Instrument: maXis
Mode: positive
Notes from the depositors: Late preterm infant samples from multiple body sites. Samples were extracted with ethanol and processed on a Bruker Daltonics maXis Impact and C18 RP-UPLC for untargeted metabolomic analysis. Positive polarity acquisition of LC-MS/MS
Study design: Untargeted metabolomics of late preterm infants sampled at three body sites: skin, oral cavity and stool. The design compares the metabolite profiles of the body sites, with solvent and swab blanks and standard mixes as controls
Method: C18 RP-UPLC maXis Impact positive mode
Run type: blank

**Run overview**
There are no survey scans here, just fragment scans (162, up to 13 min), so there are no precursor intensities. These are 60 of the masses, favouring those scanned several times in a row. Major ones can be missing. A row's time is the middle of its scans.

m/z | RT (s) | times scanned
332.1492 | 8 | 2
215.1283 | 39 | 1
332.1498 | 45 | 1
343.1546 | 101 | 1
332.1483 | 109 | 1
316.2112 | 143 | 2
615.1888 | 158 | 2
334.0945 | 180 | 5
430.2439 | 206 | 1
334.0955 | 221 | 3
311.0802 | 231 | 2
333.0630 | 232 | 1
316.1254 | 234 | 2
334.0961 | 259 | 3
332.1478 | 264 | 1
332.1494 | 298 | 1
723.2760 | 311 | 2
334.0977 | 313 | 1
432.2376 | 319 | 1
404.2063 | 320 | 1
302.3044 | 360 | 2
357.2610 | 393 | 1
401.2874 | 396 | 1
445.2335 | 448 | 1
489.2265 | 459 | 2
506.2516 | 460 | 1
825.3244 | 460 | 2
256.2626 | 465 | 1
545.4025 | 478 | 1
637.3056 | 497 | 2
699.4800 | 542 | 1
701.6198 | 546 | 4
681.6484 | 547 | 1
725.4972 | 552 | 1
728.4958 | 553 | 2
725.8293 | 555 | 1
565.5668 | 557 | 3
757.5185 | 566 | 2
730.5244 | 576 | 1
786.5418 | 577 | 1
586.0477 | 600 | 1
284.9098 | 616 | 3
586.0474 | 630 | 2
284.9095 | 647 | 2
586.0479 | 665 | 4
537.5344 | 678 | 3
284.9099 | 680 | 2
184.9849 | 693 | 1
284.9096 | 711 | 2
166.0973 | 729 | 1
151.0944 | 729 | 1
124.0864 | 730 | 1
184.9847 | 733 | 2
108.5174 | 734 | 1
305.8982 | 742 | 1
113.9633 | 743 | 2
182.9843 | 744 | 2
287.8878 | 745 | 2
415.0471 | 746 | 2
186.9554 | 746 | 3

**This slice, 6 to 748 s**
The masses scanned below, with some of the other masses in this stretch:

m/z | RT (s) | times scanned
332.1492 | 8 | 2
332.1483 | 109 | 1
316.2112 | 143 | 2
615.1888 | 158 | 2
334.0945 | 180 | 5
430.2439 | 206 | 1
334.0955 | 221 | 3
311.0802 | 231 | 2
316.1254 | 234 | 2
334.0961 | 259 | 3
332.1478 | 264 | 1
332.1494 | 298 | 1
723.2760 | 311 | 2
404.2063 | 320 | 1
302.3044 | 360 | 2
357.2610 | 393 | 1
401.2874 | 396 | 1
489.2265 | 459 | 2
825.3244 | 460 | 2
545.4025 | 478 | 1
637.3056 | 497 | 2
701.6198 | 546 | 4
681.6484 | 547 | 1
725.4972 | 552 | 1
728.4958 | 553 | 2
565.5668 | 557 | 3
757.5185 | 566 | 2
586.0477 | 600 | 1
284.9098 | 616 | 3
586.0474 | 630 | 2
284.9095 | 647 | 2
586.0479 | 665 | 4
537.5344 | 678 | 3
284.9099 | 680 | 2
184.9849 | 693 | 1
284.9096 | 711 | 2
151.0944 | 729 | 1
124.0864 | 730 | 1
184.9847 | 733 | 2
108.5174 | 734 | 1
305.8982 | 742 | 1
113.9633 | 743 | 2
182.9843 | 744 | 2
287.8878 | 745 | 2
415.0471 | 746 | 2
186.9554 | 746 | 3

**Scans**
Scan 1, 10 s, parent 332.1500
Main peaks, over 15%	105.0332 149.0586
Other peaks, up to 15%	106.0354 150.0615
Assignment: Diethylene glycol dibenzoate, O=C(OCCOCCOC(=O)c1ccccc1)c1ccccc1; C18H18O5, [M+NH4]+. No standard was run. Class: Benzene and substituted derivatives.
Ranked candidates for C18H18O5 [M+NH4]+: Diethylene glycol dibenzoate, O=C(OCCOCCOC(=O)c1ccccc1)c1ccccc1 0.97; something else 0.03
Peaks: m/z 105.0332 C7H5O+ benzoyl; m/z 149.0586 C9H9O2+ (piece *CCOC(=O)c1ccccc1)

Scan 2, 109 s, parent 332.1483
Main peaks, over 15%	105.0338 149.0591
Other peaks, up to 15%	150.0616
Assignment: Diethylene glycol dibenzoate, O=C(OCCOCCOC(=O)c1ccccc1)c1ccccc1; C18H18O5, [M+NH4]+. No standard was run. Class: Benzene and substituted derivatives.
Ranked candidates for C18H18O5 [M+NH4]+: Diethylene glycol dibenzoate, O=C(OCCOCCOC(=O)c1ccccc1)c1ccccc1 0.97; something else 0.03
Peaks: m/z 105.0338 C7H5O+ benzoyl; m/z 149.0591 C9H9O2+ (piece *CCOC(=O)c1ccccc1)

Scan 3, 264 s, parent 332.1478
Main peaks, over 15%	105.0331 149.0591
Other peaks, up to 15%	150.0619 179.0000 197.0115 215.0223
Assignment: Diethylene glycol dibenzoate, O=C(OCCOCCOC(=O)c1ccccc1)c1ccccc1; C18H18O5, [M+NH4]+. No standard was run. Class: Benzene and substituted derivatives.
Ranked candidates for C18H18O5 [M+NH4]+: Diethylene glycol dibenzoate, O=C(OCCOCCOC(=O)c1ccccc1)c1ccccc1 0.97; something else 0.03
Peaks: m/z 105.0331 C7H5O+ benzoyl; m/z 149.0591 C9H9O2+ (piece *CCOC(=O)c1ccccc1)

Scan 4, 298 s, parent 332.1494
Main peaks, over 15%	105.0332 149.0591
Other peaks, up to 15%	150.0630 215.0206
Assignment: Diethylene glycol dibenzoate, O=C(OCCOCCOC(=O)c1ccccc1)c1ccccc1; C18H18O5, [M+NH4]+. No standard was run.
Ranked candidates for C18H18O5 [M+NH4]+: Diethylene glycol dibenzoate, O=C(OCCOCCOC(=O)c1ccccc1)c1ccccc1 0.97; something else 0.03
Peaks: m/z 105.0332 C7H5O+ benzoyl; m/z 149.0591 C9H9O2+ (piece *CCOC(=O)c1ccccc1)

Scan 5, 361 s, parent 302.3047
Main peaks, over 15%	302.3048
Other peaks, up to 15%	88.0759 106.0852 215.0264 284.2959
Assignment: Composition C18H40NO2+; not identified further.
Peaks: m/z 284.2959 C18H38NO+ (loss of H2O); m/z 302.3048 C18H40NO2+ (precursor)

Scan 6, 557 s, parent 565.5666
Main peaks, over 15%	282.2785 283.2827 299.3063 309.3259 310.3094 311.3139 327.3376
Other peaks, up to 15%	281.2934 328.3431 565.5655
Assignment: Likely N-[2-(hexadecanoylamino)ethyl]octadecanamide, CCCCCCCCCCCCCCCCCC(=O)NCCNC(=O)CCCCCCCCCCCCCCC or a close isomer (C36H72N2O2, [M+H]+). Class: Fatty Acyls.
Peaks: m/z 281.2934 C18H37N2+; m/z 282.2785 C18H36NO+; m/z 299.3063 C18H39N2O+; m/z 309.3259 C20H41N2+; m/z 310.3094 C20H40NO+; m/z 327.3376 C20H43N2O+; m/z 565.5655 C36H73N2O2+ (precursor)

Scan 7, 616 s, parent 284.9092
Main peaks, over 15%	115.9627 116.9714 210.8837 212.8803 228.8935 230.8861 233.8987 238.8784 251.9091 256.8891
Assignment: Likely inorganic or metal-containing ion.

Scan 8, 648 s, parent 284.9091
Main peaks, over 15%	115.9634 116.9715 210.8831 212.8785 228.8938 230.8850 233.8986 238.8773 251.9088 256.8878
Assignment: Likely inorganic or metal-containing ion.

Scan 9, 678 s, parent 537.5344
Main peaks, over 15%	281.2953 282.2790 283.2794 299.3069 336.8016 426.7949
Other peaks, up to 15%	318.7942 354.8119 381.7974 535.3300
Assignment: [M+H]+ of C34H68N2O2; a weak lead is N-[2-(hexadecanoylamino)ethyl]hexadecanamide, CCCCCCCCCCCCCCCC(=O)NCCNC(=O)CCCCCCCCCCCCCCC or something close to it.
Peaks: m/z 281.2953 C18H37N2+; m/z 282.2790 C18H36NO+; m/z 299.3069 C18H39N2O+

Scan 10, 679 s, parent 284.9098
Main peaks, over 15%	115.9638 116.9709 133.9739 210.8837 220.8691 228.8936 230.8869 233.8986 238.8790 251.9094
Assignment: Likely inorganic or metal-containing ion.

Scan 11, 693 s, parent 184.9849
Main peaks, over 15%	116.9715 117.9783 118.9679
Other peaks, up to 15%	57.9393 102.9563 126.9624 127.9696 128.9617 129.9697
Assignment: Likely inorganic or metal-containing ion.

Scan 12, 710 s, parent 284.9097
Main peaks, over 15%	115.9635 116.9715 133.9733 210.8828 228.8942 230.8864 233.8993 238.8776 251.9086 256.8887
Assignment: Likely inorganic or metal-containing ion.

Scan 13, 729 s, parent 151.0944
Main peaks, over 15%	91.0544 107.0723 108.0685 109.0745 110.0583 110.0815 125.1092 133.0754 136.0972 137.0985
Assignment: Formula: undetermined. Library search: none.

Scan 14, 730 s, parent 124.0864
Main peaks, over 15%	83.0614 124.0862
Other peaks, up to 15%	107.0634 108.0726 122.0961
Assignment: Composition C6H10N3+; not identified further. A better scan would help confirm this.
Peaks: m/z 83.0614 C4H7N2+ (loss of C2H3N); m/z 124.0862 C6H10N3+ (precursor)

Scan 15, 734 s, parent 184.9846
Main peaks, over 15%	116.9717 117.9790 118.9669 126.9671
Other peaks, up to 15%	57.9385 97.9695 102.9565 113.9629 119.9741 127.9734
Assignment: Likely inorganic or metal-containing ion.

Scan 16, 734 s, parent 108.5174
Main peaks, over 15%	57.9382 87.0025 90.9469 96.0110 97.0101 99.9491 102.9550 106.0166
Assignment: Likely inorganic or metal-containing ion. A better scan would help confirm this.

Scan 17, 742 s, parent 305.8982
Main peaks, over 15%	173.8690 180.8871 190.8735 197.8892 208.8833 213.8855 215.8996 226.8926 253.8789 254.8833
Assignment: Likely inorganic or metal-containing ion.

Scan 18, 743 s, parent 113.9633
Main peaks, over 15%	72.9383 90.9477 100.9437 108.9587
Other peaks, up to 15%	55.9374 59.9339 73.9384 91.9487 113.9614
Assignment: Likely inorganic or metal-containing ion.

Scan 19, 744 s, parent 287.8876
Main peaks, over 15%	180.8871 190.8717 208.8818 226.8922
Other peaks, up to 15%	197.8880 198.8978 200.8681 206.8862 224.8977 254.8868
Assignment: Likely inorganic or metal-containing ion.

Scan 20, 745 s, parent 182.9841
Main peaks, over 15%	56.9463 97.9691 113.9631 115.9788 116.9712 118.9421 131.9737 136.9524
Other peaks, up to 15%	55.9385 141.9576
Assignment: Likely inorganic or metal-containing ion.

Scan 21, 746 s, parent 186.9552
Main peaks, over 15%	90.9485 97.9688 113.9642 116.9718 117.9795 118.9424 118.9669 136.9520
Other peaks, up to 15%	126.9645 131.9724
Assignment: Likely inorganic or metal-containing ion.

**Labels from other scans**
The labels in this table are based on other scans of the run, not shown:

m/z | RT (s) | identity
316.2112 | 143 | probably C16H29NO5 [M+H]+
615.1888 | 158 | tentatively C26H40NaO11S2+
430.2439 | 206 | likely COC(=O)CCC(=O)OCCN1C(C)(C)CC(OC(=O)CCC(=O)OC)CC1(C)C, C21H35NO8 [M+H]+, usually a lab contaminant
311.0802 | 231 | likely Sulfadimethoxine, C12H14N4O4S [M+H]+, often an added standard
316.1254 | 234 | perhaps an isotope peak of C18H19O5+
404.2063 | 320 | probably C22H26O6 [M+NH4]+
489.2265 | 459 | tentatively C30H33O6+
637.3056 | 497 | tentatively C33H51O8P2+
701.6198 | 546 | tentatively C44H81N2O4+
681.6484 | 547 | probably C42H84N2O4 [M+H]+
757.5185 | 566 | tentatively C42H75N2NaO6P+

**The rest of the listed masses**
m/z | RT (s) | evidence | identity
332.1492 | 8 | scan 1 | Diethylene glycol dibenzoate, C18H18O5 [M+NH4]+, usually a lab contaminant
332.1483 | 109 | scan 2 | Diethylene glycol dibenzoate, C18H18O5 [M+NH4]+, usually a lab contaminant
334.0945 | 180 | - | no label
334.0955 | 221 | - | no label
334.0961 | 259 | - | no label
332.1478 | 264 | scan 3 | Diethylene glycol dibenzoate, C18H18O5 [M+NH4]+, usually a lab contaminant
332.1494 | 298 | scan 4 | Diethylene glycol dibenzoate, C18H18O5 [M+NH4]+, usually a lab contaminant
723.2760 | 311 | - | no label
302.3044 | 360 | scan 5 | C18H40NO2+
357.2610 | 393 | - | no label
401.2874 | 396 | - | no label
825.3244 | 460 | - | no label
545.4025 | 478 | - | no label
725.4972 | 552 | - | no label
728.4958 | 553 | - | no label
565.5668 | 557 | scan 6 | likely N-[2-(hexadecanoylamino)ethyl]octadecanamide or an isomer, C36H72N2O2 [M+H]+, usually a lab contaminant
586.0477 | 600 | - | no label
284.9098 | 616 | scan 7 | probably an inorganic or metal-containing ion
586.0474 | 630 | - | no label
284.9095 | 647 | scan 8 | probably an inorganic or metal-containing ion
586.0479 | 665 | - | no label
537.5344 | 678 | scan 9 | tentatively N-[2-(hexadecanoylamino)ethyl]hexadecanamide or an isomer, C34H68N2O2 [M+H]+, usually a lab contaminant
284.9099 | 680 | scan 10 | probably an inorganic or metal-containing ion
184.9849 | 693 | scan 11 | probably an inorganic or metal-containing ion
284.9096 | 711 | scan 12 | probably an inorganic or metal-containing ion
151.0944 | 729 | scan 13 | no label
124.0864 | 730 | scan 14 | probably C6H10N3+
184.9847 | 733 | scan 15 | probably an inorganic or metal-containing ion
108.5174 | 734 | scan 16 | probably an inorganic or metal-containing ion
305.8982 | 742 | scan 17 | probably an inorganic or metal-containing ion
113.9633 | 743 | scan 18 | probably an inorganic or metal-containing ion
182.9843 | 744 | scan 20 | probably an inorganic or metal-containing ion
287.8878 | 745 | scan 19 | probably an inorganic or metal-containing ion
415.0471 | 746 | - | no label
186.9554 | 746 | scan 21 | probably an inorganic or metal-containing ion